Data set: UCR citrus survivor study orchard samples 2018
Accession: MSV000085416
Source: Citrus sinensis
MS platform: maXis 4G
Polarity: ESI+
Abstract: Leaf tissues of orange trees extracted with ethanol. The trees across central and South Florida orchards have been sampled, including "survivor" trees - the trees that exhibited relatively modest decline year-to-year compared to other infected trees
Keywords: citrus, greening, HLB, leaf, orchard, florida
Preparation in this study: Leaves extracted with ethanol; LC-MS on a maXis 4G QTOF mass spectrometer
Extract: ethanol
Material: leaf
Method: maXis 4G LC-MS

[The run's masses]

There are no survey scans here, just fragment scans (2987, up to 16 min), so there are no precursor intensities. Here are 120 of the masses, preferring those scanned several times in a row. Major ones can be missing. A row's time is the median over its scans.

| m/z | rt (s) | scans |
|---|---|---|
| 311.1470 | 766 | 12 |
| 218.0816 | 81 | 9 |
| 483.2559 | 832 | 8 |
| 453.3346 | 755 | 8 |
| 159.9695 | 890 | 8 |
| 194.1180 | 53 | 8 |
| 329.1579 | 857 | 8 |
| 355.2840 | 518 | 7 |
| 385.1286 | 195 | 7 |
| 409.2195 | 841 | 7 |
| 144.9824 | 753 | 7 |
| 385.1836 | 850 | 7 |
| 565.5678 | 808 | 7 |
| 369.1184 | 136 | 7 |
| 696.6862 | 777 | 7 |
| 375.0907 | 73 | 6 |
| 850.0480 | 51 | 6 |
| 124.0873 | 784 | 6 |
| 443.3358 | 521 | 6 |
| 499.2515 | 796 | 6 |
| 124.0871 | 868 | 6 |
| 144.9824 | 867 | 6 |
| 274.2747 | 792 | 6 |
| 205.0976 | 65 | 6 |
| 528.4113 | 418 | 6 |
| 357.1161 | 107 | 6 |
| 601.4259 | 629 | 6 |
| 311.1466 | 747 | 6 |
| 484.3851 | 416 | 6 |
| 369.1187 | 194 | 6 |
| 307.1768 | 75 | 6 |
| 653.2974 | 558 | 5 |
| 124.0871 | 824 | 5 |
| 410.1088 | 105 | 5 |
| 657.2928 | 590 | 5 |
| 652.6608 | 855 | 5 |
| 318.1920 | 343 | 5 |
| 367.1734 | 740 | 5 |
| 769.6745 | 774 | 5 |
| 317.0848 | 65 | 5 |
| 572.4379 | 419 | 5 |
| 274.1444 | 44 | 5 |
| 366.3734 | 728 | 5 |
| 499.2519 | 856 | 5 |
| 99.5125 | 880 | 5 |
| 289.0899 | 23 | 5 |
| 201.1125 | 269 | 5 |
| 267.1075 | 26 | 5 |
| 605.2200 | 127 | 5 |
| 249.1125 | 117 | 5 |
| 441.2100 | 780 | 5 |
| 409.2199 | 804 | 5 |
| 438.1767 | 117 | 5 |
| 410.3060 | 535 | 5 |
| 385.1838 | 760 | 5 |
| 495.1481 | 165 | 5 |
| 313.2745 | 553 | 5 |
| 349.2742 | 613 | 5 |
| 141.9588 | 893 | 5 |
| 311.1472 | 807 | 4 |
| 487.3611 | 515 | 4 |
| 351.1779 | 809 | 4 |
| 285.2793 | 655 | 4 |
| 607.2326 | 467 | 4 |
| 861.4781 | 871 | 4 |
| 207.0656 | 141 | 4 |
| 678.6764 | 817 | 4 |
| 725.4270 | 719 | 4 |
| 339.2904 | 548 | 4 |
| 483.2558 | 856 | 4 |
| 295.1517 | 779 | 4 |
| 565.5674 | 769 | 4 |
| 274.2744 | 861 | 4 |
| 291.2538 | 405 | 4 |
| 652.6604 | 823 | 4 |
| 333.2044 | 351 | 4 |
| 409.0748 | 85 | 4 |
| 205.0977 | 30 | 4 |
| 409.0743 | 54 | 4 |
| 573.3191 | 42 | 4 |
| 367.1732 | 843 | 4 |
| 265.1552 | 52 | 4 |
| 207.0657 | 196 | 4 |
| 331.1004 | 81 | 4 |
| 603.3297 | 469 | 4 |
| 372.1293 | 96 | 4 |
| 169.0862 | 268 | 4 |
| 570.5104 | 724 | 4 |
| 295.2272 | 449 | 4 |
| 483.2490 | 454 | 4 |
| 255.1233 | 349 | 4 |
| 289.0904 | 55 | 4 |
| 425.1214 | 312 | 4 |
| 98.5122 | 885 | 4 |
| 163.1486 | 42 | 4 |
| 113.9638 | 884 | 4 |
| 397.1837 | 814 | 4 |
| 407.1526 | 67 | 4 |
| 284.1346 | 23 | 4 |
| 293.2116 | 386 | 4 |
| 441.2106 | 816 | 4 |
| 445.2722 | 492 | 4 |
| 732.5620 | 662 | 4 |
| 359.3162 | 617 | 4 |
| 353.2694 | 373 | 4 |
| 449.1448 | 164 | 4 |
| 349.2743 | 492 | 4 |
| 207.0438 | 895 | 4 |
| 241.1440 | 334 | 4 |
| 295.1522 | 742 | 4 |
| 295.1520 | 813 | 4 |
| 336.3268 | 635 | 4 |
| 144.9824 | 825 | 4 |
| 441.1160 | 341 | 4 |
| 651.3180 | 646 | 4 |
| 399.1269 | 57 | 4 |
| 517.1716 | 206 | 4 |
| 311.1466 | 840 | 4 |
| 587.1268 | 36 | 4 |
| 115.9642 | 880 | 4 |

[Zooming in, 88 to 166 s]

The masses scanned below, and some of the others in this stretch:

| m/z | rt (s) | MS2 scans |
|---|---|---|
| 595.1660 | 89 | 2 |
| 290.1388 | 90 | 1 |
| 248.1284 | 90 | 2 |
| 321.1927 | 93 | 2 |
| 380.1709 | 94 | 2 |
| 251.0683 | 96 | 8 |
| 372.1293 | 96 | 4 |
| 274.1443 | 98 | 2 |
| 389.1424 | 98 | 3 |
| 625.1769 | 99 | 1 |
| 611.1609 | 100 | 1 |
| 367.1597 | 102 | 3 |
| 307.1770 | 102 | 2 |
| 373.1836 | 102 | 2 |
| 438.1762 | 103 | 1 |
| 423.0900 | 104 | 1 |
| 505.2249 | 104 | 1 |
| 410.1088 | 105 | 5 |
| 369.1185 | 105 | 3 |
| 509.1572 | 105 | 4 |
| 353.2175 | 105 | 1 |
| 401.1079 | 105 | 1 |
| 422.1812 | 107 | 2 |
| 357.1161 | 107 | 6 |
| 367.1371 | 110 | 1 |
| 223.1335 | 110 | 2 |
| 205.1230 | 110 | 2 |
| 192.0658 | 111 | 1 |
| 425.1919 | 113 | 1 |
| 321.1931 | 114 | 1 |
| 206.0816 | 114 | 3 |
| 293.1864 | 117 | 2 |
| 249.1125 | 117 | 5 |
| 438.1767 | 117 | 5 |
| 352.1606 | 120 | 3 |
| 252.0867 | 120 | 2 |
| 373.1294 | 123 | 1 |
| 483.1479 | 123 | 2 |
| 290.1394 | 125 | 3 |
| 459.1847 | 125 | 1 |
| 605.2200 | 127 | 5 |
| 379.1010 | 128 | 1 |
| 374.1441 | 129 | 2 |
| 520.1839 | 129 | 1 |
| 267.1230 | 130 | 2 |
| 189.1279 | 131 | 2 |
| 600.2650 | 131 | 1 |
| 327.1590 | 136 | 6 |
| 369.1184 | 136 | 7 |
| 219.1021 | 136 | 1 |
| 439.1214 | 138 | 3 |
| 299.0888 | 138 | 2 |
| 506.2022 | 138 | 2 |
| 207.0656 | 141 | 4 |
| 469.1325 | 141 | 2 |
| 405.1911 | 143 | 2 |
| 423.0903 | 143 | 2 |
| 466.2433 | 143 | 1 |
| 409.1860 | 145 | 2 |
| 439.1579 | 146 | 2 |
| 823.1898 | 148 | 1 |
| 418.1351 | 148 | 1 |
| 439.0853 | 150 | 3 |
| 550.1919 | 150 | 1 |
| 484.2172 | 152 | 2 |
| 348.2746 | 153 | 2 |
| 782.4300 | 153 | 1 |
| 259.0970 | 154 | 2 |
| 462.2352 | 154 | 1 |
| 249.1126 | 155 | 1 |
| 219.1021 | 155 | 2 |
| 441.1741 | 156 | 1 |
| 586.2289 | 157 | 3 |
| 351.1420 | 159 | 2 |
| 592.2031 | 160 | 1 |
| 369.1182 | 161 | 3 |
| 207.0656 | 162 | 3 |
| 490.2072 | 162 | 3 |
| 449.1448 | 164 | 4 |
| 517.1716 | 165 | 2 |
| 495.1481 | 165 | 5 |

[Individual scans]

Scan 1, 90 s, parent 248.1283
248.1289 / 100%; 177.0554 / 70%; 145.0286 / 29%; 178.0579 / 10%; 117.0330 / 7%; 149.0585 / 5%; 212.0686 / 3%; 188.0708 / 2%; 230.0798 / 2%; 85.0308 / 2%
Ion formula C14H18NO3+; adduct and structure open. Class: Cinnamic acids and derivatives.
Assigned peaks:
  248.1289 precursor
  177.0554 C10H9O3+ loss of C4H9N
  145.0286 C9H5O2+
  117.0330 C8H5O+

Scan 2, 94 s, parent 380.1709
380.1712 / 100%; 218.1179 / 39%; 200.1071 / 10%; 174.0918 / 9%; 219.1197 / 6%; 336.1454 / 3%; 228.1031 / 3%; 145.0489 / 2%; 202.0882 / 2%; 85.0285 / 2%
Likely formula C19H25NO7 ([M+H]+, ion C19H26NO7+).
Assigned peaks:
  380.1712 precursor
  336.1454 C17H22NO6+ loss of C2H4O
  228.1031 C14H14NO2+
  218.1179 C13H16NO2+
  200.1071 C13H14NO+
  174.0918 C11H12NO+
  145.0489 C6H9O4+
  85.0285 C4H5O2+

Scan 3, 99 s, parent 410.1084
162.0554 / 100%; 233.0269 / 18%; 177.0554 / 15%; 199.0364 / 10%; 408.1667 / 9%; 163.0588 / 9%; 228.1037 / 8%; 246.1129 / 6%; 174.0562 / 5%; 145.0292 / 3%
Likely formula C18H19NO10 ([M+H]+, ion C18H20NO10+).
Assigned peaks:
  246.1129 C14H16NO3+
  177.0554 C10H9O3+
  162.0554 C9H8NO2+

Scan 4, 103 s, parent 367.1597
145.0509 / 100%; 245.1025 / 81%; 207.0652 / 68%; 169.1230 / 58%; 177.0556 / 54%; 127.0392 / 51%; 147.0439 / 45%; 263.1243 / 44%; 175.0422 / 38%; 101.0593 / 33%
Best ion formula, uncertain: C15H27O10+. This scan alone may not settle the call.

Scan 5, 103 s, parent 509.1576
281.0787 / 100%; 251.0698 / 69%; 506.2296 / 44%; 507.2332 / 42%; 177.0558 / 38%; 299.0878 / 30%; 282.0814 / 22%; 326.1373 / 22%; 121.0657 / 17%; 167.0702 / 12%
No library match. Formula: undetermined.

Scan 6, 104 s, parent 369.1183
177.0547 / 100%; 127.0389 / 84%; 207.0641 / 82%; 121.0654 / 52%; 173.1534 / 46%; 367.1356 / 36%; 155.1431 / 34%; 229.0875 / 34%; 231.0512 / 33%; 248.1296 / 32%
Ion formula C17H21O9+; adduct and structure open.

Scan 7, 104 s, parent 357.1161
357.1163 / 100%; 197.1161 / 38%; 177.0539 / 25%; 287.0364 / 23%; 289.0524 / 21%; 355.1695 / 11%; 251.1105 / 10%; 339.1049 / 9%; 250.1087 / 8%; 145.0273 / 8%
Ion formula C14H22NaO9+; adduct and structure open. This scan alone may not settle the call.

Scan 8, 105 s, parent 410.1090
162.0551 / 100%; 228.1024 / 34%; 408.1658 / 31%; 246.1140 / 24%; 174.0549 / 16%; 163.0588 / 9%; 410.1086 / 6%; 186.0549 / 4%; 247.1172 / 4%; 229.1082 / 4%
Likely formula C18H19NO10 ([M+H]+, ion C18H20NO10+).
Chance of each structure for C18H19NO10 [M+H]+:
  O=C(O)CC(=O)OCC1OC(Oc2cccc3ccc(O)nc23)C(O)C(O)C1O (in silico): 12%
  other: 88%
Assigned peaks:
  410.1086 precursor
  228.1024 C14H14NO2+
  186.0549 C11H8NO2+
  174.0549 C10H8NO2+
  162.0551 C9H8NO2+

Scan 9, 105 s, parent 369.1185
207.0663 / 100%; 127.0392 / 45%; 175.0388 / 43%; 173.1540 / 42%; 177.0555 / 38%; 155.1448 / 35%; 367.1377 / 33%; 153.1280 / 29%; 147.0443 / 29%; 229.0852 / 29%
Likely formula C17H20O9 ([M+H]+, ion C17H21O9+).
Assigned peaks:
  229.0852 C14H13O3+
  207.0663 C11H11O4+
  177.0555 C10H9O3+
  175.0388 C10H7O3+
  153.1280 C10H17O+
  147.0443 C9H7O2+
  127.0392 C6H7O3+

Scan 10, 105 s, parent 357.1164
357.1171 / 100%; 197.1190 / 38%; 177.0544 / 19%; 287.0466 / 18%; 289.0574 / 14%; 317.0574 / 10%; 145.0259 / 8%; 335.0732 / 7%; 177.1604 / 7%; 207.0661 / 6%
Ion formula C14H22NaO9+; adduct and structure open. This scan alone may not settle the call.

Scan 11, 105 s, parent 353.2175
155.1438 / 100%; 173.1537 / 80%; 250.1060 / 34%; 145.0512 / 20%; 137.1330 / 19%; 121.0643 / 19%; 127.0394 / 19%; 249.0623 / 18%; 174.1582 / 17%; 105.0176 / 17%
Likely formula C16H32O8 ([M+H]+, ion C16H33O8+). Class: Fatty Acyls.
Assigned peaks:
  173.1537 C10H21O2+
  155.1438 C10H19O+
  137.1330 C10H17+
  127.0394 C6H7O3+
  121.0643 C8H9O+
  105.0176 C3H5O4+

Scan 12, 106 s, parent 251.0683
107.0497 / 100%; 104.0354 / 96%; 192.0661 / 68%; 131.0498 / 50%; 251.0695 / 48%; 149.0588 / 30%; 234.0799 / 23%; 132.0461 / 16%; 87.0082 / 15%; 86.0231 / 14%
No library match. Formula: undetermined. By mass alone: 107.0497 C7H7O+, 87.0082 C3H3O3+.

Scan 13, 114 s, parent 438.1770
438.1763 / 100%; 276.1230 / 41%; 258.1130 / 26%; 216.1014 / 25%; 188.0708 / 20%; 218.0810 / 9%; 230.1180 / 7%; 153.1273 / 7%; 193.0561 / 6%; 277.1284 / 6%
Likely formula C21H27NO9 ([M+H]+, ion C21H28NO9+).
Assigned peaks:
  438.1763 precursor
  276.1230 C15H18NO4+
  258.1130 C15H16NO3+
  230.1180 C14H16NO2+
  218.0810 C12H12NO3+
  216.1014 C13H14NO2+
  188.0708 C11H10NO2+
  153.1273 C10H17O+

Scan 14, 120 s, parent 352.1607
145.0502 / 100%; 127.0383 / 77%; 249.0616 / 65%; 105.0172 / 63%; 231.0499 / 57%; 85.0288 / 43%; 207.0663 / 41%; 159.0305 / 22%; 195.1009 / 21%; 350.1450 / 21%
Likely formula C14H22O9 ([M+NH4]+, ion C14H26NO9+).
Chance of each structure for C14H22O9 [M+NH4]+:
  CC(C)=CCOC1OC(COC(=O)CC(=O)O)C(O)C(O)C1O (in silico): 8%
  C=CC(C)(C)OC1OC(COC(=O)CC(=O)O)C(O)C(O)C1O (in silico): 3%
  other: 89%
Assigned peaks:
  249.0616 C9H13O8+
  207.0663 C11H11O4+
  195.1009 C11H15O3+
  145.0502 C6H9O4+
  127.0383 C6H7O3+
  85.0288 C4H5O2+

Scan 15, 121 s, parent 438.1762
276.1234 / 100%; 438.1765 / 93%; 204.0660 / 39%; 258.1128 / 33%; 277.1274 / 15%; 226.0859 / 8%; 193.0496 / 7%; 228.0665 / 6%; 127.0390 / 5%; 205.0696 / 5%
Likely formula C21H27NO9 ([M+H]+, ion C21H28NO9+). Class: Quinolines and derivatives.
Assigned peaks:
  438.1765 precursor
  276.1234 C15H18NO4+
  258.1128 C15H16NO3+
  228.0665 C13H10NO3+
  226.0859 C14H12NO2+
  204.0660 C11H10NO3+
  193.0496 C10H9O4+
  127.0390 C6H7O3+

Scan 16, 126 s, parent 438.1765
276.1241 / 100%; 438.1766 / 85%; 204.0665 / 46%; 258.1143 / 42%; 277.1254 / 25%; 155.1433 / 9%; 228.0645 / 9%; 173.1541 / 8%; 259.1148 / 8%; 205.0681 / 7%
Likely formula C21H27NO9 ([M+H]+, ion C21H28NO9+). Class: Quinolines and derivatives.
Assigned peaks:
  438.1766 precursor
  276.1241 C15H18NO4+
  204.0665 C11H10NO3+
  173.1541 C10H21O2+
  155.1433 C10H19O+

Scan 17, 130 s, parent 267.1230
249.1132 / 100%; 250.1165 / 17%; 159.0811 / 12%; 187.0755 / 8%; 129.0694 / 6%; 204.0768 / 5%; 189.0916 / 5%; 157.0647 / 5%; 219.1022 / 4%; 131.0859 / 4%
Ion formula C14H19O5+; adduct and structure open.
Assigned peaks:
  249.1132 C14H17O4+ loss of H2O
  219.1022 C13H15O3+ loss of CH4O2
  189.0916 C12H13O2+ loss of C2H6O3
  187.0755 C12H11O2+
  159.0811 C11H11O+
  157.0647 C11H9O+
  131.0859 C10H11+
  129.0694 C10H9+

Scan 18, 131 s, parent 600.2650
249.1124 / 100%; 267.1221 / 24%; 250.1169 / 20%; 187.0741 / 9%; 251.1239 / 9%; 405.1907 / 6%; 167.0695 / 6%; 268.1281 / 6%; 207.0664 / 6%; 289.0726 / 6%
[M+NH4]+ of C28H38O13; a weak lead is Lyoniresinol 9'-glucoside, COc1cc(C2c3c(cc(OC)c(O)c3OC)CC(CO)C2COC2OC(CO)C(O)C(O)C2O)cc(OC)c1O or something close to it. Class: Lignan glycosides.
Assigned peaks:
  405.1907 C22H29O7+
  267.1221 C14H19O5+
  249.1124 C14H17O4+
  207.0664 C11H11O4+
  167.0695 C9H11O3+

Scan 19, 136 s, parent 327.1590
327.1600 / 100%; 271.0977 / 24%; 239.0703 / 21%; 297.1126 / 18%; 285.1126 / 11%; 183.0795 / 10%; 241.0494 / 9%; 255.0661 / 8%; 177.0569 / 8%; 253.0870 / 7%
Likely formula C20H22O4 ([M+H]+, ion C20H23O4+).
Chance of each structure for C20H22O4 [M+H]+:
  Dentatin, C=CC(C)(C)c1c2c(c(OC)c3ccc(=O)oc13)C=CC(C)(C)O2: 29%
  C=CC(C)(C)c1c(OC)c2c(c3ccc(=O)oc13)OC(C)(C)C=C2: 17%
  other: 54%
Assigned peaks:
  327.1600 precursor
  297.1126 C18H17O4+ loss of C2H6
  285.1126 C17H17O4+ loss of C3H6
  271.0977 C16H15O4+ loss of C4H8
  255.0661 C15H11O4+ loss of C5H12
  253.0870 C16H13O3+ loss of C4H10O
  241.0494 C14H9O4+ loss of C6H14
  239.0703 C15H11O3+ loss of C5H12O

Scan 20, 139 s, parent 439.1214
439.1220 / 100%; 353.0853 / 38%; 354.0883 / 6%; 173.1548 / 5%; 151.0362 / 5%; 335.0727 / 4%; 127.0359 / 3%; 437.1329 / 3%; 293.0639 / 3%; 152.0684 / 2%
Likely formula C18H24O11 ([M+Na]+, ion C18H24NaO11+). Class: Tannins.
Chance of each structure for C18H24O11 [M+Na]+:
  COc1cc(C(=O)OCC2OC(OC(C)(C)C(=O)O)C(O)C(O)C2O)ccc1O (in silico): 22%
  other: 78%
Assigned peaks:
  439.1220 precursor
  353.0853 C14H18NaO9+ loss of C4H6O2
  293.0639 C12H14NaO7+
  173.1548 C10H21O2+
  151.0362 C6H8NaO3+
  127.0359 C4H8NaO3+

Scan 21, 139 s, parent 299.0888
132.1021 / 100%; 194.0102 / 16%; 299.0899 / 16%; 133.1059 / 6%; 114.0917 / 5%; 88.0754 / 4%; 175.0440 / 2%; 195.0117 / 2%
Likely formula C13H18N2O2S2 ([M+H]+, ion C13H19N2O2S2+). Class: Benzothiazoles.
Chance of each structure for C13H18N2O2S2 [M+H]+:
  OCCN(CCO)CCSc1nc2ccccc2s1 (in silico): 21%
  other: 79%
Assigned peaks:
  299.0899 precursor
  194.0102 C9H8NS2+
  132.1021 C6H14NO2+
  114.0917 C6H12NO+

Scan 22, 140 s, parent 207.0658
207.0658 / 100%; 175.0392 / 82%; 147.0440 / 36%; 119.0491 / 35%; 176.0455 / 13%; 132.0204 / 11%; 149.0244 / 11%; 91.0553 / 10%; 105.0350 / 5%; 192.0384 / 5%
[M+H-H2O]+ of C11H12O5: Sinapic acid, COc1cc(C=CC(=O)O)cc(OC)c1O, or an isomer much like it. Class: Cinnamic acids and derivatives.
Chance of each structure for C11H12O5 [M+H-H2O]+:
  Sinapic acid, COc1cc(C=CC(=O)O)cc(OC)c1O: 40%
  other: 60%
Assigned peaks:
  207.0658 precursor
  175.0392 C10H7O3+ loss of CH4O
  149.0244 C8H5O3+ loss of C3H6O
  147.0440 C9H7O2+ loss of C2H4O2
  119.0491 C8H7O+ loss of C3H4O3
  91.0553 C7H7+

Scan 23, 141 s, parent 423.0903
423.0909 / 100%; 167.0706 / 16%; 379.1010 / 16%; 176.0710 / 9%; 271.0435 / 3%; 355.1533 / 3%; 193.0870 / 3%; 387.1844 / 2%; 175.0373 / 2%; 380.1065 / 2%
Likely formula C17H20O11 ([M+Na]+, ion C17H20NaO11+).
Assigned peaks:
  423.0909 precursor
  379.1010 C16H20NaO9+ loss of CO2
  271.0435 C9H12NaO8+
  193.0870 C11H13O3+
  175.0373 C8H8NaO3+
  167.0706 C9H11O3+

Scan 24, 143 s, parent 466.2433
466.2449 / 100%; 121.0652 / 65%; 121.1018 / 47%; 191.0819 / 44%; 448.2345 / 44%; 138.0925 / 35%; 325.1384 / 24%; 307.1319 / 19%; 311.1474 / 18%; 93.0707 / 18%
Best ion formula, uncertain: C24H36NO8+. This scan alone may not settle the call.
Chance of each structure for C24H35NO8 [M+H]+:
  COCCC(CC1(C(=O)NC(COCc2cccc(OC)c2)CC(=O)O)CCCC1)C(=O)O: 7%
  O=C(C=CC=CCCCCCOC1OC(CO)C(O)C(O)C1O)NCCc1ccc(O)cc1 (in silico): 6%
  COCCC(CC1(C(=O)NC(COCc2ccc(OC)cc2)CC(=O)O)CCCC1)C(=O)O: 5%
  other: 82%
Assigned peaks:
  466.2449 precursor
  448.2345 C24H34NO7+ loss of H2O
  138.0925 C8H12NO+
  121.1018 C9H13+
  121.0652 C8H9O+
  93.0707 C7H9+

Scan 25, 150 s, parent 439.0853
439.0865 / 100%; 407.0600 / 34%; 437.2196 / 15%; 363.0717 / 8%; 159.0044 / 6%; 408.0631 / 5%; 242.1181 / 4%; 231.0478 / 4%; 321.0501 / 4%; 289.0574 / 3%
Likely formula C17H20O12 ([M+Na]+, ion C17H20NaO12+).
Assigned peaks:
  439.0865 precursor
  407.0600 C16H16NaO11+ loss of CH4O
  363.0717 C17H15O9+
  231.0478 C7H12NaO7+

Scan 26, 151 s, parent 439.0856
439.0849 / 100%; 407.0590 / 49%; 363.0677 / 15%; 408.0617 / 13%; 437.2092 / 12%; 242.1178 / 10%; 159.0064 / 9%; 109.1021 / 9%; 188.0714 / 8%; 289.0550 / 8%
Likely formula C17H20O12 ([M+Na]+, ion C17H20NaO12+).
Assigned peaks:
  439.0849 precursor
  407.0590 C16H16NaO11+ loss of CH4O
  289.0550 C11H13O9+
  159.0064 C7H4NaO3+
  109.1021 C8H13+

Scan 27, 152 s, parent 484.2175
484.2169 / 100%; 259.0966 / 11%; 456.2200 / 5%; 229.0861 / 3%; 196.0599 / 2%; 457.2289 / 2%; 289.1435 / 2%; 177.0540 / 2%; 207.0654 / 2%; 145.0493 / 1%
Likely formula C22H31N5O6 ([M+Na]+, ion C22H31N5NaO6+). Class: Carboxylic acids and derivatives. This ion alone may not settle the call.
Assigned peaks:
  484.2169 precursor
  229.0861 C14H13O3+
  207.0654 C11H11O4+
  177.0540 C10H9O3+

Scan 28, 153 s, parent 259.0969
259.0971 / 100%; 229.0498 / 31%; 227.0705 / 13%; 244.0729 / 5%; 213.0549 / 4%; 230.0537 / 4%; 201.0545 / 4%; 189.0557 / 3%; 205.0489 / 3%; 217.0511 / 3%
Ion formula C15H15O4+; adduct and structure open. Class: Coumarins and derivatives.
Assigned peaks:
  259.0971 precursor
  244.0729 C14H12O4+•
  229.0498 C13H9O4+ loss of C2H6
  227.0705 C14H11O3+ loss of CH4O
  213.0549 C13H9O3+ loss of C2H6O
  205.0489 C11H9O4+ loss of C4H6
  201.0545 C12H9O3+ loss of C3H6O
  189.0557 C11H9O3+ loss of C4H6O

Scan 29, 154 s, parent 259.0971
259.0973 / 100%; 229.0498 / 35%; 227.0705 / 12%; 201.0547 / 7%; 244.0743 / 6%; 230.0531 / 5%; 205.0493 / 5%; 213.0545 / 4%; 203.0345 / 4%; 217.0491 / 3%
Ion formula C15H15O4+; adduct and structure open. Class: Coumarins and derivatives.
Assigned peaks:
  259.0973 precursor
  244.0743 C14H12O4+•
  229.0498 C13H9O4+ loss of C2H6
  227.0705 C14H11O3+ loss of CH4O
  217.0491 C12H9O4+ loss of C3H6
  213.0545 C13H9O3+ loss of C2H6O
  205.0493 C11H9O4+ loss of C4H6
  203.0345 C11H7O4+ loss of C4H8
  201.0547 C12H9O3+ loss of C3H6O

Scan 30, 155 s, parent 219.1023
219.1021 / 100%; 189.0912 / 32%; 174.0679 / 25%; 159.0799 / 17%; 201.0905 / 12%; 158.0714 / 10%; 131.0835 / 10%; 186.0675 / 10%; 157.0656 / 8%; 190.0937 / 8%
Ion formula C13H15O3+; adduct and structure open.
Assigned peaks:
  219.1021 precursor
  201.0905 C13H13O2+ loss of H2O
  189.0912 C12H13O2+ loss of CH2O
  186.0675 C12H10O2+•
  174.0679 C11H10O2+•
  159.0799 C11H11O+ loss of C2H4O2
  157.0656 C11H9O+ loss of C2H6O2

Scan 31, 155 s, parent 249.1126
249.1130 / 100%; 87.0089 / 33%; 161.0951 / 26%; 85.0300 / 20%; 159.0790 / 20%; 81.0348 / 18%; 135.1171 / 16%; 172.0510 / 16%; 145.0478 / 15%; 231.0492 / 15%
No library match. Formula: undetermined. By mass alone: 135.1171 C10H15+.

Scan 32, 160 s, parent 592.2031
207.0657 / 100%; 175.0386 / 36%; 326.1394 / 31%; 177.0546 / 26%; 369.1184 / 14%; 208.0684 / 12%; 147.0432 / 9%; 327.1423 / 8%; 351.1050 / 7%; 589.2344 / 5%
Best ion formula, uncertain: C28H34NO13+.
Assigned peaks:
  369.1184 C17H21O9+
  326.1394 C19H20NO4+
  207.0657 C11H11O4+
  177.0546 C10H9O3+
  175.0386 C10H7O3+

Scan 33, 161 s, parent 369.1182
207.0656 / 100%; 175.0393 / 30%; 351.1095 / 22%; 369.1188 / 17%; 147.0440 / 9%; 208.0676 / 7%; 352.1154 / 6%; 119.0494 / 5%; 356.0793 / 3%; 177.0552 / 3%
Ion formula C17H21O9+; adduct and structure open. Class: Cinnamic acids and derivatives.
Assigned peaks:
  369.1188 precursor
  207.0656 C11H11O4+
  175.0393 C10H7O3+
  147.0440 C9H7O2+
  119.0494 C8H7O+

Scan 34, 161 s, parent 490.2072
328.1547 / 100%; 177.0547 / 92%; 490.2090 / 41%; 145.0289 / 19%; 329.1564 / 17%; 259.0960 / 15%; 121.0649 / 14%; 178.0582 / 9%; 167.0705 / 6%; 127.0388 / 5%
Likely formula C25H31NO9 ([M+H]+, ion C25H32NO9+).
Assigned peaks:
  490.2090 precursor
  328.1547 C19H22NO4+
  259.0960 C15H15O4+
  177.0547 C10H9O3+
  167.0705 C9H11O3+
  145.0289 C9H5O2+
  127.0388 C6H7O3+
  121.0649 C8H9O+

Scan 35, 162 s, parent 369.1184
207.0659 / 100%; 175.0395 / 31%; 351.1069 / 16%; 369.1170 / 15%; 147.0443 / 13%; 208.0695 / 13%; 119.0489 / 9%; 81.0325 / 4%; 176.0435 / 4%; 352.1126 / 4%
Ion formula C17H21O9+; adduct and structure open. Class: Cinnamic acids and derivatives.
Assigned peaks:
  369.1170 precursor
  351.1069 C17H19O8+ loss of H2O
  207.0659 C11H11O4+
  175.0395 C10H7O3+
  147.0443 C9H7O2+
  119.0489 C8H7O+

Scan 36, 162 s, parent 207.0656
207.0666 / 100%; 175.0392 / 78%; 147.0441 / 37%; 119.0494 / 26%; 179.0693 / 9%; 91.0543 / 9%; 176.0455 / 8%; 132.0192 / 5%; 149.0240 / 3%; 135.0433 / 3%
Ion formula C11H11O4+; adduct and structure open. Class: Cinnamic acids and derivatives.
Assigned peaks:
  207.0666 precursor
  175.0392 C10H7O3+ loss of CH4O
  149.0240 C8H5O3+ loss of C3H6O
  147.0441 C9H7O2+ loss of C2H4O2
  135.0433 C8H7O2+ loss of C3H4O2
  119.0494 C8H7O+ loss of C3H4O3
  91.0543 C7H7+

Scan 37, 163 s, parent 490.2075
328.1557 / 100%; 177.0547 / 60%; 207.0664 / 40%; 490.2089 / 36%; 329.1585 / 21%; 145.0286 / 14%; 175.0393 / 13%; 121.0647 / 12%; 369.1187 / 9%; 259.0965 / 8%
Likely formula C25H31NO9 ([M+H]+, ion C25H32NO9+).
Assigned peaks:
  490.2089 precursor
  369.1187 C17H21O9+
  328.1557 C19H22NO4+
  259.0965 C15H15O4+
  207.0664 C11H11O4+
  177.0547 C10H9O3+
  175.0393 C10H7O3+
  145.0286 C9H5O2+
  121.0647 C8H9O+

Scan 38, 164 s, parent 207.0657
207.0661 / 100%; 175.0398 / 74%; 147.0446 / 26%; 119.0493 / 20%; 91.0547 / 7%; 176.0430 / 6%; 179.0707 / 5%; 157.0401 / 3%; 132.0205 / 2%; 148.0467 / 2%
Ion formula C11H11O4+; adduct and structure open. Class: Cinnamic acids and derivatives.
Assigned peaks:
  207.0661 precursor
  179.0707 C10H11O3+ loss of CO
  175.0398 C10H7O3+ loss of CH4O
  147.0446 C9H7O2+ loss of C2H4O2
  119.0493 C8H7O+ loss of C3H4O3
  91.0547 C7H7+

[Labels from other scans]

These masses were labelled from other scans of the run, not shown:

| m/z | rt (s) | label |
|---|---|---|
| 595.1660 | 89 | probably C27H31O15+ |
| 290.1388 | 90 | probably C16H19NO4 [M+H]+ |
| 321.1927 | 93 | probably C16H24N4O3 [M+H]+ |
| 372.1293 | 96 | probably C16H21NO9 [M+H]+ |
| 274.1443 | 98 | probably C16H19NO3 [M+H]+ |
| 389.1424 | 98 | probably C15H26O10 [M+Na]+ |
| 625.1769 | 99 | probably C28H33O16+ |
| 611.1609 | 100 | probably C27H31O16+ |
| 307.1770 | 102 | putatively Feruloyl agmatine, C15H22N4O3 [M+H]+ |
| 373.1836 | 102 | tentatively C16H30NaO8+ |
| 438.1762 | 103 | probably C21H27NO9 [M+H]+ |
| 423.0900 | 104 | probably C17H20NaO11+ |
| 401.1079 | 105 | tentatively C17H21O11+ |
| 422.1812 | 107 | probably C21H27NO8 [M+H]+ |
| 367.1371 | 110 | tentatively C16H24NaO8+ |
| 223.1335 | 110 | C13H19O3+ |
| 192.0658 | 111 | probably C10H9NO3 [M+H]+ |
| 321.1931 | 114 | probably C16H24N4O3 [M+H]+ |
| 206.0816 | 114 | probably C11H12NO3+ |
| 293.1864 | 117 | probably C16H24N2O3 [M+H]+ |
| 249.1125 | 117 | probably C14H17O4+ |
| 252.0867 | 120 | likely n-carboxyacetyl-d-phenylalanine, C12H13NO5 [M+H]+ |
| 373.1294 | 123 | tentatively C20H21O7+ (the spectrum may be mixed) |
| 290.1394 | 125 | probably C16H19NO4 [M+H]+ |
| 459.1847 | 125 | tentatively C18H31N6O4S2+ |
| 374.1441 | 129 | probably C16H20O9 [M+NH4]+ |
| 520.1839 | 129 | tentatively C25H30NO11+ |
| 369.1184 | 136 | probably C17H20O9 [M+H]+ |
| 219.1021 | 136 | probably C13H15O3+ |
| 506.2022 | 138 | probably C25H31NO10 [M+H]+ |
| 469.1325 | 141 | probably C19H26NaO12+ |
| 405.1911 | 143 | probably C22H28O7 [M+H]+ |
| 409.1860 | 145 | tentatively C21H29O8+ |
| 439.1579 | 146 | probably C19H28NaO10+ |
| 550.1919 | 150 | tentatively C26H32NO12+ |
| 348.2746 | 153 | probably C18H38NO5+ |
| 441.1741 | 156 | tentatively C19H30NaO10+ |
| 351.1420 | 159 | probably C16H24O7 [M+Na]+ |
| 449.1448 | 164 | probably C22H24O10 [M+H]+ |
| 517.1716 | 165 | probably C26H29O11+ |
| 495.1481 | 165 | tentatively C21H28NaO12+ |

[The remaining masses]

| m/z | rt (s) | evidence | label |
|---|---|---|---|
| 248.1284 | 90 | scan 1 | C14H18NO3+ |
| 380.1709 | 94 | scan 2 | probably C19H25NO7 [M+H]+ |
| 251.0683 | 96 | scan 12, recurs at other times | unknown (perhaps background, or a peak's tail) |
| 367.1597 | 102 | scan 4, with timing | probably [M+H]+ of the molecule that gives 389.1424 (C15H26O10) |
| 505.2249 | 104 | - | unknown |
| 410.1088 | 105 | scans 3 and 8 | probably C18H19NO10 [M+H]+ |
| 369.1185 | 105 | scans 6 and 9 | probably C17H20O9 [M+H]+ |
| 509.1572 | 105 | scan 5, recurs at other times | unknown (perhaps background, or a peak's tail) |
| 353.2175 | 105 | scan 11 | probably C16H32O8 [M+H]+ |
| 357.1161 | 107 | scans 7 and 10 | probably C14H22NaO9+ |
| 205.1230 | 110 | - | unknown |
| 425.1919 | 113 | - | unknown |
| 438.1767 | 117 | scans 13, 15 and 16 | probably C21H27NO9 [M+H]+ |
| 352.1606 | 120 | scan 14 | probably C14H22O9 [M+NH4]+ |
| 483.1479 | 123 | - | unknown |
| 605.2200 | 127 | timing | probably [M+Na]+ of the molecule that gives 600.2650 (tentatively Lyoniresinol 9'-glucoside or an isomer) |
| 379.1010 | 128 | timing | probably [M+Na]+ of the molecule that gives 374.1441 (C16H20O9) |
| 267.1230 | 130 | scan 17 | C14H19O5+ |
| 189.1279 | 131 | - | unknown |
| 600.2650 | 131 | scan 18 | tentatively Lyoniresinol 9'-glucoside or an isomer, C28H38O13 [M+NH4]+ |
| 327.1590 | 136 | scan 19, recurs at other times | probably C20H22O4 [M+H]+ (perhaps background, or a peak's tail) |
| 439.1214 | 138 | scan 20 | probably C18H24O11 [M+Na]+ |
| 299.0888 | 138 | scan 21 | probably C13H18N2O2S2 [M+H]+ |
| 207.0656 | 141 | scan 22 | Sinapic acid or an isomer, C11H12O5 [M+H-H2O]+ |
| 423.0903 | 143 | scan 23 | probably C17H20O11 [M+Na]+ |
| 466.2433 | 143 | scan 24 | tentatively C24H36NO8+ |
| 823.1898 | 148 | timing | probably [2M+Na]+ of the molecule that gives 423.0903 (C17H20O11) |
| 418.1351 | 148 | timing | probably [M+NH4]+ of the molecule that gives 423.0903 (C17H20O11) |
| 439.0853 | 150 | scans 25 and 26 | probably C17H20O12 [M+Na]+ |
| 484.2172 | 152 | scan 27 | probably C22H31N5O6 [M+Na]+ |
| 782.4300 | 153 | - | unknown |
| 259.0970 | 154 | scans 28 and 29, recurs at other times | C15H15O4+ (perhaps background, or a peak's tail) |
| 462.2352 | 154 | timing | probably [M+H]+ of the molecule that gives 484.2172 (C22H31N5O6) |
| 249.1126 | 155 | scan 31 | unknown |
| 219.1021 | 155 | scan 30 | C13H15O3+ |
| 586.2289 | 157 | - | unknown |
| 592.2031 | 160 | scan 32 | tentatively C28H34NO13+ |
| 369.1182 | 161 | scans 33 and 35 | C17H21O9+ |
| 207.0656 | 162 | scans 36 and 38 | C11H11O4+ |
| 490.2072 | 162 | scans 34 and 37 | probably C25H31NO9 [M+H]+ |

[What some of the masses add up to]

- At 98 s, 2 masses probably come from one molecule, C15H26O10: 389.1424 [M+Na]+ and 367.1597 [M+H]+.
- At 129 s, 2 masses probably come from one molecule, C16H20O9: 374.1441 [M+NH4]+ and 379.1010 [M+Na]+.
- At 131 s, 2 masses probably come from one molecule, tentatively Lyoniresinol 9'-glucoside or an isomer (C28H38O13): 600.2650 [M+NH4]+ and 605.2200 [M+Na]+.
- At 143 s, 3 masses probably come from one molecule, C17H20O11: 423.0903 [M+Na]+, 418.1351 [M+NH4]+ and 823.1898 [2M+Na]+.
- At 152 s, 2 masses probably come from one molecule, C22H31N5O6: 484.2172 [M+Na]+ and 462.2352 [M+H]+.